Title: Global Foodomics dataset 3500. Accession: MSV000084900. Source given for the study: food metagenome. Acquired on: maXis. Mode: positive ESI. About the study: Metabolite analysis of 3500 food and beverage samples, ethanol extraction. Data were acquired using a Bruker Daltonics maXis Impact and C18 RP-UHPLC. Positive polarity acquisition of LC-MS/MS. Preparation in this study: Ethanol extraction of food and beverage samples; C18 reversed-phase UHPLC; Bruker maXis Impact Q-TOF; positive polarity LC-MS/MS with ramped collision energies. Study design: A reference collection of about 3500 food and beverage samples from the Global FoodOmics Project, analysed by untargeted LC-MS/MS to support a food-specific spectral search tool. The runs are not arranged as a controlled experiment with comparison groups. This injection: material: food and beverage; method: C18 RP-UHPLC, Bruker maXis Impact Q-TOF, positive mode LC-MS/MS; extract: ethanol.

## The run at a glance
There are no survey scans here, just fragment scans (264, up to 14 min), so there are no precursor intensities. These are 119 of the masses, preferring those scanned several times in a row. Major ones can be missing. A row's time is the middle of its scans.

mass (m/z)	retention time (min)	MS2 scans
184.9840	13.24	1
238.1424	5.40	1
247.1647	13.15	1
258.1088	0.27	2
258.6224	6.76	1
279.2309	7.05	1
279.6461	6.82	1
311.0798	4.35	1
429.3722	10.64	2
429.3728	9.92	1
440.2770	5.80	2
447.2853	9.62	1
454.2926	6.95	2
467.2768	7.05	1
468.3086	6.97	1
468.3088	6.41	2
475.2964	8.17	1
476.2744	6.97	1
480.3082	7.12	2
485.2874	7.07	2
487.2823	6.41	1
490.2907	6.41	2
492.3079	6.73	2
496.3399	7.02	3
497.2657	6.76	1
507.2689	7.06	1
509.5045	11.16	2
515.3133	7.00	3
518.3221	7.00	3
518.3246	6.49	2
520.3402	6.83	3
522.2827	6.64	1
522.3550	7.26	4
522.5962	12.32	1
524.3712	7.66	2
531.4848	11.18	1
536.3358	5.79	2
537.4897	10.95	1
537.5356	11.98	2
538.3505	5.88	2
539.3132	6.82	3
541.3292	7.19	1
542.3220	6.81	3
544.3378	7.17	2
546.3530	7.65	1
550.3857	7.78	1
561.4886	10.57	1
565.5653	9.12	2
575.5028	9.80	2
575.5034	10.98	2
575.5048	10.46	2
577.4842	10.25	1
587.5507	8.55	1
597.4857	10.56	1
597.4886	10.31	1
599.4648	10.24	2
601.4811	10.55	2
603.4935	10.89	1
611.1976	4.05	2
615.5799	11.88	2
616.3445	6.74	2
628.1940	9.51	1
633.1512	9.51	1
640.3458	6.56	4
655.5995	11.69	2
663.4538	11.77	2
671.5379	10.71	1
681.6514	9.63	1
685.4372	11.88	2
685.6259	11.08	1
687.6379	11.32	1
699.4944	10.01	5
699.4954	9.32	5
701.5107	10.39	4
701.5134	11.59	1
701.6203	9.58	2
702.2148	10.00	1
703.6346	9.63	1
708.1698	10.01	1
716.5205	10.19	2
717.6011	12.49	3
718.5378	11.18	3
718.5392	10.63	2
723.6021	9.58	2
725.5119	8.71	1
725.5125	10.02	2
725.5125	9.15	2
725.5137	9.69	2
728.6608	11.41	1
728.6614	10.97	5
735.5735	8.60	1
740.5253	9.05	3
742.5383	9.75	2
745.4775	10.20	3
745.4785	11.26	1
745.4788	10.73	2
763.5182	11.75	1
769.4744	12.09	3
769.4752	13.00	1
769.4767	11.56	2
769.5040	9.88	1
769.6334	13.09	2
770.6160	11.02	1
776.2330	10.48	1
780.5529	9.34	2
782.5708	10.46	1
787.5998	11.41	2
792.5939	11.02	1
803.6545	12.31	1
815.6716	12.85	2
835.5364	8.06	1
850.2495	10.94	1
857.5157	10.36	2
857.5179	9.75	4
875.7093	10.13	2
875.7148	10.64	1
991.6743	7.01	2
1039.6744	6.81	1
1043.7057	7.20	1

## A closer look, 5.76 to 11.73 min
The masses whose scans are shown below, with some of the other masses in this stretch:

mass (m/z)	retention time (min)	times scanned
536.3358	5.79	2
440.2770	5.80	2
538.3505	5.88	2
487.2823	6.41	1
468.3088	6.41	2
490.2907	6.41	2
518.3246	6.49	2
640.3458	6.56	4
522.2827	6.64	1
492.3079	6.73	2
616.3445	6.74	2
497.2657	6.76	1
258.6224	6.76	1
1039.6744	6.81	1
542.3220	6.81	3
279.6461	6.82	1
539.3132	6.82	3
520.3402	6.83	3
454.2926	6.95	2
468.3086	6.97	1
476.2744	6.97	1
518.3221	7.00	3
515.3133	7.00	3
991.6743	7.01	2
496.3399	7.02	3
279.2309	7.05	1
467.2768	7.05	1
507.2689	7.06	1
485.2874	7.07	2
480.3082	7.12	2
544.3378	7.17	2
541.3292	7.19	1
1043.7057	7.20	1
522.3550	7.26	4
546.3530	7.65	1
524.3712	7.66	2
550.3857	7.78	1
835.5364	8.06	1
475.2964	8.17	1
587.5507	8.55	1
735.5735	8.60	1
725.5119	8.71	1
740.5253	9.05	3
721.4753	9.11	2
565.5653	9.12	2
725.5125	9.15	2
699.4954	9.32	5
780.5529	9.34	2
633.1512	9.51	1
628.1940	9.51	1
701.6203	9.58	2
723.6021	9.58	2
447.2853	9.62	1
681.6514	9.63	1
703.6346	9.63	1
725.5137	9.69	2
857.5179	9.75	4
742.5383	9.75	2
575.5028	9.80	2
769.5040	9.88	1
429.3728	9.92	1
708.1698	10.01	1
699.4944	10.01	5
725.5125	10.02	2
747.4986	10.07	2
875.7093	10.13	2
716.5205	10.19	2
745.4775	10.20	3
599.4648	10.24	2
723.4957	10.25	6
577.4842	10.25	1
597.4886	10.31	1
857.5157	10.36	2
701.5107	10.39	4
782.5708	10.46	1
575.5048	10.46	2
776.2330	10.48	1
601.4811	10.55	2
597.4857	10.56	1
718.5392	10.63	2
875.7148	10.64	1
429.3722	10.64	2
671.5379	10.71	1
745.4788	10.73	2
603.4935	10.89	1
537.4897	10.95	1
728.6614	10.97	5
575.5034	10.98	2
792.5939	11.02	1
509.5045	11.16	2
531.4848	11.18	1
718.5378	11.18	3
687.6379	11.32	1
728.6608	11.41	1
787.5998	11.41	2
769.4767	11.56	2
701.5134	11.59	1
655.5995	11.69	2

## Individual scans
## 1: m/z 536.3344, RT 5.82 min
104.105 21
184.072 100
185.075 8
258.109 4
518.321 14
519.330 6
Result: Peaks explained: 518.321 C26H49NO7P+, 258.109 C8H21NO6P+, 184.072 C5H15NO4P+, 104.105 C5H14NO+. Tentatively the lipid LPC 18:2;O (C26H50NO8P, [M+H]+). Estimated probability 0.93.

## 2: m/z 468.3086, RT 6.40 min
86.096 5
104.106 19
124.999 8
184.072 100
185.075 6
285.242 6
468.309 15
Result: Assigned ions: 285.242 C17H33O3+, 184.072 C5H15NO4P+, 124.999 C2H6O4P+, 104.106 C5H14NO+. Level 3: LPC 14:0 | C22H46NO7P | [M+H]+. Branching and the place of the chain on the backbone are not determined.

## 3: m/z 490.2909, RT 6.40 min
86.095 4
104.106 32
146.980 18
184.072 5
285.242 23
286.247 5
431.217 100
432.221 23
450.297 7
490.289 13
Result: Comes out with scan 2, and together they fit one molecule, C22H46NO7P, as [M+H]+ there and [M+Na]+ here. So this ion is probably C22H46NNaO7P+.

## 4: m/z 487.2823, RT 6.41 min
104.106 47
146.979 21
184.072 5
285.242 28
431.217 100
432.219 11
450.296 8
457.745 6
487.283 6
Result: Precursor loses C4H8 to 431.217. Small ions: 104.106 C5H14NO+. Possible markers: 104.106 (choline).

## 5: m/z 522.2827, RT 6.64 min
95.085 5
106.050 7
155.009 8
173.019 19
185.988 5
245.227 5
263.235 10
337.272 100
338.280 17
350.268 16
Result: Peaks explained: 350.268 C21H36NO3+, 338.280 C17H41NO3P+, 337.272 C21H37O3+, 263.235 C18H31O+, 173.019 C3H10O6P+, 155.009 C3H8O5P+. Likely the lipid LPS 18:2 (C24H44NO9P, [M+H]+). Estimated probability 0.71.

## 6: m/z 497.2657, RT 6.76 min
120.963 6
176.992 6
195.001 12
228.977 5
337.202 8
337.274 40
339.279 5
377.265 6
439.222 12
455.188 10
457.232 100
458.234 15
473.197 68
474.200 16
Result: Ion formula probably C24H43NaO7P+. This ion alone may not settle the call.

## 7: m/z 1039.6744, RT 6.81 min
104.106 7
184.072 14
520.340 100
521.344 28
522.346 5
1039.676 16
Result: Assigned ions: 184.072 C5H15NO4P+, 104.106 C5H14NO+. Ion formula probably C52H101N2O14P2+. Some main peaks are unassigned, so the spectrum may be mixed.

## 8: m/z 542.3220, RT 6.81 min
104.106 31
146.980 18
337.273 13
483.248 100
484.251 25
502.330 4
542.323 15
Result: Assigned ions: 337.273 C21H37O3+, 146.980 C2H5NaO4P+, 104.106 C5H14NO+. The ion is C26H50NNaO7P+.

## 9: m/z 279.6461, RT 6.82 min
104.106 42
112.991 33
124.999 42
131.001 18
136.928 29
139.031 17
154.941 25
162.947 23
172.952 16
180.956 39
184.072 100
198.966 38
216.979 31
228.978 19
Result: Likely inorganic or metal-containing ion. This scan alone may not settle the call. Estimated probability 0.77.

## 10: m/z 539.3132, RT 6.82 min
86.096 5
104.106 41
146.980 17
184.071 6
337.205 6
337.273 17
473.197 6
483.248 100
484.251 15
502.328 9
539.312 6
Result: Ion formula probably C27H49NaO7P+. This ion alone may not settle the call.

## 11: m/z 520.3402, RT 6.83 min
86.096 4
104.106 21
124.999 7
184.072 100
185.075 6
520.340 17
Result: Fragments: 184.072 C5H15NO4P+, 104.106 C5H14NO+. lysophosphatidylcholine; LPC 18:2; C26H50NO7P; [M+H]+.

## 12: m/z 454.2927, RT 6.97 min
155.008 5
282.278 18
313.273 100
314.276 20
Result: Fragments: 313.273 C19H37O3+, 282.278 C18H36NO+. Fragments are those of a lysophosphatidylethanolamine. Mass fits LPE 16:0, C21H44NO7P, as [M+H]+.

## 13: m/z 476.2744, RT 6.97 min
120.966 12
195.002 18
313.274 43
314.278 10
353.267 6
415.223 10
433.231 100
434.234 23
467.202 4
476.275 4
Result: Appears at about the same time as scan 12, and together they fit one molecule, C21H44NO7P, as [M+H]+ there and [M+Na]+ here. Likely the lipid LPE 16:0 (C21H44NO7P, [M+Na]+). This ion alone may not settle the call. Estimated probability 0.70.

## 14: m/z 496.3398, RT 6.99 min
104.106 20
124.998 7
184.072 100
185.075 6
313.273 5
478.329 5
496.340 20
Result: Assigned product ions: 313.273 C19H37O3+, 184.072 C5H15NO4P+, 124.998 C2H6O4P+, 104.106 C5H14NO+. LPC 16:0, C24H50NO7P, [M+H]+; lysophosphatidylcholine by its class-specific fragments.

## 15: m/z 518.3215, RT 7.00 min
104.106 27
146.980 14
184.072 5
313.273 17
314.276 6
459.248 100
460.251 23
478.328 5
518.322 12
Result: Comes out with scan 14, and together they fit one molecule, C24H50NO7P, as [M+H]+ there and [M+Na]+ here. That would make the ion C24H50NNaO7P+.

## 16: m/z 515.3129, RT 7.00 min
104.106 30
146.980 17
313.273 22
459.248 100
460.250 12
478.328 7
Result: Precursor loses C4H8 to 459.248. Small ions: 104.106 C5H14NO+. Possible markers: 104.106 (choline).

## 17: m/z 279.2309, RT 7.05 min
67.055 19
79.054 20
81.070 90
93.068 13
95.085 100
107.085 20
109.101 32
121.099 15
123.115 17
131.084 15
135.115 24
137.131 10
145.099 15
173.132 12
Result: Fragments: 95.085 C7H11+, 81.070 C6H9+. Likely the lipid FA 18:3 (C18H30O2, [M+H]+). Estimated probability 0.81.

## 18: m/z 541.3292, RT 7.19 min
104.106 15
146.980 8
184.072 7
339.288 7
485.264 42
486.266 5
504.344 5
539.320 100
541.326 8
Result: Precursor loses C4H8 to 485.264. Small ions: 104.106 C5H14NO+.

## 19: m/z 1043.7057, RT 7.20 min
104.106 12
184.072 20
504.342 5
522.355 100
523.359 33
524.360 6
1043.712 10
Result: Assigned product ions: 184.072 C5H15NO4P+, 104.106 C5H14NO+. The ion is C52H105N2O14P2+. Some main peaks are unassigned, so the spectrum may be mixed.

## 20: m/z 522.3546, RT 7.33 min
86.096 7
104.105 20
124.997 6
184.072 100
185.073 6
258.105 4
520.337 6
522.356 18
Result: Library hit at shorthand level: LPC 18:1 | C26H52NO7P | [M+H]+.

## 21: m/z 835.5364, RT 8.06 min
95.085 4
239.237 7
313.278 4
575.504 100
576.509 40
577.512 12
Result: Ion formula probably C43H80O13P+. This ion alone may not settle the call.

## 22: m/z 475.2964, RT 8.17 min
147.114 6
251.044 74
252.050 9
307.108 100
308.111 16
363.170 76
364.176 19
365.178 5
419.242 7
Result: Peaks explained: 363.170 C20H28O4P+, 307.108 C16H20O4P+, 251.044 C12H12O4P+. Ion C28H44O4P+, likely [M+H]+ of C28H43O4P; structure open. Estimated probability 0.89. Class: Organic phosphoric acids and derivatives.

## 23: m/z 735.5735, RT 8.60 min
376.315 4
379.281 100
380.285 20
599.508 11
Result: Ion formula probably C42H80NaO8+. This scan alone may not settle the call. Estimated probability 0.78.

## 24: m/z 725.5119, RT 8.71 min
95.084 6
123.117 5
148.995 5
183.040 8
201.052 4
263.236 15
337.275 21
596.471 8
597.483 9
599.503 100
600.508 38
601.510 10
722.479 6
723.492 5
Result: Fragments: 263.236 C18H31O+, 183.040 C5H12O5P+. The ion is C41H74O8P+.

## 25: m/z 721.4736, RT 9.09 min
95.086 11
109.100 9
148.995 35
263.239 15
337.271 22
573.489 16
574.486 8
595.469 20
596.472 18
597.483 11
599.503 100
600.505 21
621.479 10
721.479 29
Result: Fragment formulas: 597.483 C37H66NaO4+, 337.271 C21H37O3+. Ion formula probably C39H71NaO8P+.

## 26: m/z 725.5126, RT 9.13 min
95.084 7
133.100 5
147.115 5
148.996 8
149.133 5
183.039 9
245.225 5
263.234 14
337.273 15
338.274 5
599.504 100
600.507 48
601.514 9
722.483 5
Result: Fragment formulas: 601.514 C39H69O4+, 263.234 C18H31O+, 183.039 C5H12O5P+. The ion is C41H74O8P+.

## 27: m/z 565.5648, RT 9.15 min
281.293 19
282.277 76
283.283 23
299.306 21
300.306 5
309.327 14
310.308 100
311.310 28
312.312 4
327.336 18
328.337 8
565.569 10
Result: Fragments: 310.308 C20H40NO+, 282.277 C18H36NO+. [M+H]+ of C36H72N2O2; a weak lead is N-[2-(hexadecanoylamino)ethyl]octadecanamide, CCCCCCCCCCCCCCCCCC(=O)NCCNC(=O)CCCCCCCCCCCCCCC or something close to it. Estimated probability 0.52. Class: Fatty Acyls.
Structure candidates for C36H72N2O2 [M+H]+, most likely first: N-[2-(hexadecanoylamino)ethyl]octadecanamide, CCCCCCCCCCCCCCCCCC(=O)NCCNC(=O)CCCCCCCCCCCCCCC (0.43); not listed (0.57)

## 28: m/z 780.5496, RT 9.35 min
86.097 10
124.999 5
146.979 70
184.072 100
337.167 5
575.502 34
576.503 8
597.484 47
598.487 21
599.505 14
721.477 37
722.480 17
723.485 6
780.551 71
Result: Ion formula probably C42H80NNaO8P+. Estimated probability 0.62.

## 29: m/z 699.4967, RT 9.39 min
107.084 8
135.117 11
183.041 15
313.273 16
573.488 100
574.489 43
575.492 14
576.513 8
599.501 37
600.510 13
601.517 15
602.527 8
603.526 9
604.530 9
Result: The ion is C39H72O8P+. Estimated probability 0.96. Class: Glycerophospholipids.

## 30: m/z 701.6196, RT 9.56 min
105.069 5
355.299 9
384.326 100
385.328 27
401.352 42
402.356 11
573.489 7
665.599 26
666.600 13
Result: Assigned ions: 401.352 C26H45N2O+, 384.326 C26H42NO+, 355.299 C25H39O+, 105.069 C8H9+. Ion formula probably C44H81N2O4+. Estimated probability 0.67. Class: Fatty Acyls.
Structure candidates for C44H80N2O4 [M+H]+, most likely first: CCCCCCC(O)CCCCCCCCCCC(=O)NCc1cccc(CNC(=O)CCCCCCCCCCC(O)CCCCCC)c1 (0.28); CCCCCCC(O)CCCCCCCCCCC(=O)NCc1ccc(CNC(=O)CCCCCCCCCCC(O)CCCCCC)cc1 (0.17); CCCCCCCC(O)CCCCCCCCCC(=O)NCc1cccc(CNC(=O)CCCCCCCCCC(O)CCCCCCC)c1 (0.03); not listed (0.52)

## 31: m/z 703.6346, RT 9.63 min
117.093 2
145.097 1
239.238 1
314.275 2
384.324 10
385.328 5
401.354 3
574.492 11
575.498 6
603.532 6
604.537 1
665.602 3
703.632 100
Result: [M+H]+ of C44H82N2O4; a weak lead is CCCCCCCCC=CCCCCCCCC(=O)OCC(CN1CCN(C)CC1)OC(=O)CCCCCCCC=CCCCCCCCC or something close to it. This scan alone may not settle the call. Estimated probability 0.66.

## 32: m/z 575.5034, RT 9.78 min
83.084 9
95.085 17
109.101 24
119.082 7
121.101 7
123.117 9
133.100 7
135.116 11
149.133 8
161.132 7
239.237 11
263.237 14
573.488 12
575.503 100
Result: Small ions: 135.116 C10H15+, 123.117 C9H15+, 109.101 C8H13+, 95.085 C7H11+, 83.084 C6H11+.

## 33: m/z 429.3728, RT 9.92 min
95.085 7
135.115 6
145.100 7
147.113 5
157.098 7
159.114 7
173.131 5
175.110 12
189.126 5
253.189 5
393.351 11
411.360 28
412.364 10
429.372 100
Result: Fragments: 411.360 C29H47O+, 393.351 C29H45+, 175.110 C12H15O+, 95.085 C7H11+. [M+H]+ of C29H48O2; a weak lead is CCC(CCC(C)C1CCC2C3C(=O)C=C4CC(O)CCC4(C)C3CCC12C)C(C)C or something close to it. Estimated probability 0.51.
Structure candidates for C29H48O2 [M+H]+, most likely first: CCC(CCC(C)C1CCC2C3C(=O)C=C4CC(O)CCC4(C)C3CCC12C)C(C)C (0.35); CCC(CCC(C)C1CCC2C3C(C=O)=C4CC(O)CCC4(C)C3CCC12C)C(C)C (0.07); Stigmastane-3,6-dione, CCC(CCC(C)C1CCC2C3CC(=O)C4CC(=O)CCC4(C)C3CCC12C)C(C)C (0.05); not listed (0.53)

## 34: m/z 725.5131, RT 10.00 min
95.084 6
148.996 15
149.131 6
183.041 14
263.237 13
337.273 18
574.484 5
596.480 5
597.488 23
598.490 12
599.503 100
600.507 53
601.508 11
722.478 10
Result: Assigned product ions: 599.503 C39H67O4+, 337.273 C21H37O3+, 183.041 C5H12O5P+, 95.084 C7H11+. Ion C41H74O8P+, likely [M+H]+ of C41H73O8P; structure open. Estimated probability 0.97.

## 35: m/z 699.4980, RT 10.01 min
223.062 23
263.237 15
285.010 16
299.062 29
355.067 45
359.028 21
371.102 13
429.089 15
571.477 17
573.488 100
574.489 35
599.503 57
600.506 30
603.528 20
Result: Ion formula probably C39H72O8P+. This scan alone may not settle the call.

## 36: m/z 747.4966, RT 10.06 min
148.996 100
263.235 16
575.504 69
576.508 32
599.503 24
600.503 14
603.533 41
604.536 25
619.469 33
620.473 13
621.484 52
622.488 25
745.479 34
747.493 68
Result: Fragment formulas: 603.533 C39H71O4+, 148.996 C2H7NaO4P+. Ion formula probably C41H73NaO8P+. Estimated probability 0.66.

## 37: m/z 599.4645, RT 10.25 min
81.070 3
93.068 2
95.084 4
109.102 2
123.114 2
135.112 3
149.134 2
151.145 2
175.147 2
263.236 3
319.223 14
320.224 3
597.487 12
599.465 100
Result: Small ions: 95.084 C7H11+.

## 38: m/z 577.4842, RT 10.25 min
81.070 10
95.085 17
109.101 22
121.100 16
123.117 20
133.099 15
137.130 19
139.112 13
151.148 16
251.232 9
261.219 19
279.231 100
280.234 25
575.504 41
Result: Ion formula probably C36H65O5+. This ion alone may not settle the call. Estimated probability 0.67.

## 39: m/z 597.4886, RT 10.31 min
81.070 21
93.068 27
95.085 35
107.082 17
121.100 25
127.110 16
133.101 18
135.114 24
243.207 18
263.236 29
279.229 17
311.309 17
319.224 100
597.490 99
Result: Small ions: 133.101 C10H13+, 121.100 C9H13+, 95.085 C7H11+, 81.070 C6H9+.

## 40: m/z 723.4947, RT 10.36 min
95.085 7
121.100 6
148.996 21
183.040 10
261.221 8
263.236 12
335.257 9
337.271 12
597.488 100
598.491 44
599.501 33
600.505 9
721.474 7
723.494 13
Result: Ion formula probably C39H73NaO8P+. This ion alone may not settle the call.

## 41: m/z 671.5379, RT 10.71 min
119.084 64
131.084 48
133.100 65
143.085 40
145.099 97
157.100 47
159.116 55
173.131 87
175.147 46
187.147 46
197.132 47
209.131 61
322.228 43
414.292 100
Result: Small ions: 173.131 C13H17+, 159.116 C12H15+, 145.099 C11H13+, 133.100 C10H13+, 119.084 C9H11+.

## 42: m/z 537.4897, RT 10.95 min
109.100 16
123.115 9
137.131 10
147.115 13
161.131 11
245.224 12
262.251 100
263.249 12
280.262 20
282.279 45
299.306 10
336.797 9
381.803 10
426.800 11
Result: Small ions: 161.131 C12H17+, 147.115 C11H15+, 137.131 C10H17+, 123.115 C9H15+, 109.100 C8H13+.

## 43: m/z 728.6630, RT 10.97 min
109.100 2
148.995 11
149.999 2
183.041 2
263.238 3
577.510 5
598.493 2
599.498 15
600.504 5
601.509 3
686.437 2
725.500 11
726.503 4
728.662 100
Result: Small ions: 109.100 C8H13+.

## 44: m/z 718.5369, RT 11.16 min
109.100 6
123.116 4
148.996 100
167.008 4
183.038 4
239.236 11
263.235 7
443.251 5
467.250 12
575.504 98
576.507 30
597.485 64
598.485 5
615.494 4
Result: Fragments: 615.494 C39H67O5+, 263.235 C18H31O+, 239.236 C16H31O+, 123.116 C9H15+, 109.100 C8H13+. The ion is C39H77NO8P+.

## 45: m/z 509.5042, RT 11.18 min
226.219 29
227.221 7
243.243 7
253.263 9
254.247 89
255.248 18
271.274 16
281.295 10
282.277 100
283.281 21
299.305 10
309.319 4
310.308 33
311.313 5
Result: Fragment formulas: 282.277 C18H36NO+, 254.247 C16H32NO+. [M+H]+ of C32H64N2O2; a weak lead is N-[2-(tetradecanoylamino)ethyl]hexadecanamide, CCCCCCCCCCCCCCCC(=O)NCCNC(=O)CCCCCCCCCCCCC or something close to it. Estimated probability 0.50.

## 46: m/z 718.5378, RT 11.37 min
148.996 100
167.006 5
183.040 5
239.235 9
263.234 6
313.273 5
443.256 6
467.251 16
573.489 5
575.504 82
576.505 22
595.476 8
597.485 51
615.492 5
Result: The ion is C39H77NO8P+.

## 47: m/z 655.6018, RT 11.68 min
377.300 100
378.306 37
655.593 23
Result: Ion formula probably C42H80NaO3+. This ion alone may not settle the call. Estimated probability 0.64.

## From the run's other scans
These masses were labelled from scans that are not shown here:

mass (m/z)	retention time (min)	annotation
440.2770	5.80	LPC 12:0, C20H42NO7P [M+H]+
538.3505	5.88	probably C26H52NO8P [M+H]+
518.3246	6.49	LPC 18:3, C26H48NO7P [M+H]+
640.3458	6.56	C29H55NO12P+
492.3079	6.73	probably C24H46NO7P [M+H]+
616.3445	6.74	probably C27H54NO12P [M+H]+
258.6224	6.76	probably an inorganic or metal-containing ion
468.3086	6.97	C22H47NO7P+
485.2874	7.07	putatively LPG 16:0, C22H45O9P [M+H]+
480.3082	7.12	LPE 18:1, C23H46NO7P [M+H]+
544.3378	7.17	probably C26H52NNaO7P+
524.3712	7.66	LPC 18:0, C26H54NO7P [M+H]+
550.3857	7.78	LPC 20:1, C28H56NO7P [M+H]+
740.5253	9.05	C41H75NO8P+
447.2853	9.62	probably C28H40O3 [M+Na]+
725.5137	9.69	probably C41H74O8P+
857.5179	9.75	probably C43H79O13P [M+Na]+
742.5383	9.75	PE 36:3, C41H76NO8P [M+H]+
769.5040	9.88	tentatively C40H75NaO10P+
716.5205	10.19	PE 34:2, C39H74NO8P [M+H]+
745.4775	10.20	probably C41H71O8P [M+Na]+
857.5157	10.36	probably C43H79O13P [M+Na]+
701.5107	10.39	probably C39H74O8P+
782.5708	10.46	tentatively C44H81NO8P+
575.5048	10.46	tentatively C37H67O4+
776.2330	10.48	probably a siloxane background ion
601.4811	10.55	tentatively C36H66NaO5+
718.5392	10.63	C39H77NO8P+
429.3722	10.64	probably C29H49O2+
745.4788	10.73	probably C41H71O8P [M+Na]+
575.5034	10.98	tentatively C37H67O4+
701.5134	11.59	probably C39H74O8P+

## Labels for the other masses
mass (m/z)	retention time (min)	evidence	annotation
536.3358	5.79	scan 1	tentatively LPC 18:2;O, C26H50NO8P [M+H]+
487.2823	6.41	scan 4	unlabelled
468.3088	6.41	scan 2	LPC 14:0, C22H46NO7P [M+H]+
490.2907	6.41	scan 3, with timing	probably [M+Na]+ of the molecule that gives 468.3088 (LPC 14:0)
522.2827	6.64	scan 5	likely LPS 18:2, C24H44NO9P [M+H]+
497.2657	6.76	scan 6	tentatively C24H43NaO7P+
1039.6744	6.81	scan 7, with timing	probably [2M+H]+ of the molecule that gives 520.3402 (LPC 18:2)
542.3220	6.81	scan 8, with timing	probably [M+Na]+ of the molecule that gives 520.3402 (LPC 18:2)
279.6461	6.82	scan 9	probably an inorganic or metal-containing ion
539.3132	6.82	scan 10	tentatively C27H49NaO7P+
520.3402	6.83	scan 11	LPC 18:2, C26H50NO7P [M+H]+
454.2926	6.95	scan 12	LPE 16:0, C21H44NO7P [M+H]+
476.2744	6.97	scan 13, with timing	probably [M+Na]+ of the molecule that gives 454.2926 (LPE 16:0)
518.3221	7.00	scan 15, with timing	probably [M+Na]+ of the molecule that gives 496.3399 (LPC 16:0)
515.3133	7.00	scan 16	unlabelled
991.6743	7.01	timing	probably [2M+H]+ of the molecule that gives 496.3399 (LPC 16:0)
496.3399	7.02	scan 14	LPC 16:0, C24H50NO7P [M+H]+
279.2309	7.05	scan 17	likely FA 18:3, C18H30O2 [M+H]+
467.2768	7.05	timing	probably [M+H-H2O]+ of the molecule that gives 485.2874 (putatively LPG 16:0)
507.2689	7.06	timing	probably [M+Na]+ of the molecule that gives 485.2874 (putatively LPG 16:0)
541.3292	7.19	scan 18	unlabelled
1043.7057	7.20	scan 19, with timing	probably [2M+H]+ of the molecule that gives 522.3550 (putatively LPC 18:1)
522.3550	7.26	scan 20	putatively LPC 18:1, C26H52NO7P [M+H]+
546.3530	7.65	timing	probably [M+Na]+ of the molecule that gives 524.3712 (LPC 18:0)
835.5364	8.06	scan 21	tentatively C43H80O13P+
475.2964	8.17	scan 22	probably C28H43O4P [M+H]+
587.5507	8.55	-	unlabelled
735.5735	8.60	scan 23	tentatively C42H80NaO8+
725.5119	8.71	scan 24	probably C41H74O8P+
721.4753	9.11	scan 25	tentatively C39H71NaO8P+
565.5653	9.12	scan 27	tentatively N-[2-(hexadecanoylamino)ethyl]octadecanamide or an isomer, C36H72N2O2 [M+H]+, usually a lab contaminant
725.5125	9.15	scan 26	probably C41H74O8P+
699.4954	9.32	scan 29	C39H72O8P+
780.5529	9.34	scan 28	tentatively C42H80NNaO8P+
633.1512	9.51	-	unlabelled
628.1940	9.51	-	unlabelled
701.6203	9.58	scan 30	tentatively C44H81N2O4+
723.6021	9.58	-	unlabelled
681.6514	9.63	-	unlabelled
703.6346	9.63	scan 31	tentatively CCCCCCCCC=CCCCCCCCC(=O)OCC(CN1CCN(C)CC1)OC(=O)CCCCCCCC=CCCCCCCCC or an isomer, C44H82N2O4 [M+H]+
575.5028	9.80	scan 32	unlabelled
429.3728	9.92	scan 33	tentatively CCC(CCC(C)C1CCC2C3C(=O)C=C4CC(O)CCC4(C)C3CCC12C)C(C)C or an isomer, C29H48O2 [M+H]+
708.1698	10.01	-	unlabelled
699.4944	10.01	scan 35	tentatively C39H72O8P+
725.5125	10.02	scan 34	probably C41H73O8P [M+H]+
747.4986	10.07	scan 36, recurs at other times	tentatively C41H73NaO8P+ (perhaps background, or a peak's tail)
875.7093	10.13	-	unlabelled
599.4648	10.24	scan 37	unlabelled
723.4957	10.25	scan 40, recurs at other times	tentatively C39H73NaO8P+ (perhaps background, or a peak's tail)
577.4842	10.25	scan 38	tentatively C36H65O5+
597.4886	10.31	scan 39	unlabelled
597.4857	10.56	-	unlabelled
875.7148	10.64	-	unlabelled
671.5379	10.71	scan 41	unlabelled
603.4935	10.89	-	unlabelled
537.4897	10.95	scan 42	unlabelled
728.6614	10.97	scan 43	unlabelled
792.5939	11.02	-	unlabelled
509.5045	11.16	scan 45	tentatively N-[2-(tetradecanoylamino)ethyl]hexadecanamide or an isomer, C32H64N2O2 [M+H]+, usually a lab contaminant
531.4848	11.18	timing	probably [M+Na]+ of the molecule that gives 509.5045 (C32H64N2O2), usually a lab contaminant
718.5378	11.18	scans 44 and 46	probably C39H77NO8P+
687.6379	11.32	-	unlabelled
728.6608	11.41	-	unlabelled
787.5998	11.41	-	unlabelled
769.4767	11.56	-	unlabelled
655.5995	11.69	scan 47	tentatively C42H80NaO3+

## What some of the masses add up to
- At 6.41 min, 2 masses probably come from one molecule, LPC 14:0 (C22H46NO7P): 468.3088 [M+H]+ and 490.2907 [M+Na]+.
- At 6.83 min, 3 masses probably come from one molecule, LPC 18:2 (C26H50NO7P): 520.3402 [M+H]+, 542.3220 [M+Na]+ and 1039.6744 [2M+H]+.
- At 6.95 min, 2 masses probably come from one molecule, LPE 16:0 (C21H44NO7P): 454.2926 [M+H]+ and 476.2744 [M+Na]+.
- At 7.02 min, 3 masses probably come from one molecule, LPC 16:0 (C24H50NO7P): 496.3399 [M+H]+, 518.3221 [M+Na]+ and 991.6743 [2M+H]+.
- At 7.07 min, 3 masses probably come from one molecule, putatively LPG 16:0 (C22H45O9P): 485.2874 [M+H]+, 507.2689 [M+Na]+ and 467.2768 [M+H-H2O]+.
- At 7.26 min, 2 masses probably come from one molecule, putatively LPC 18:1 (C26H52NO7P): 522.3550 [M+H]+ and 1043.7057 [2M+H]+.
- At 7.66 min, 2 masses probably come from one molecule, LPC 18:0 (C26H54NO7P): 524.3712 [M+H]+ and 546.3530 [M+Na]+.
- At 11.16 min, 2 masses probably come from one molecule, tentatively N-[2-(tetradecanoylamino)ethyl]hexadecanamide or an isomer (C32H64N2O2), usually a lab contaminant: 509.5045 [M+H]+ and 531.4848 [M+Na]+.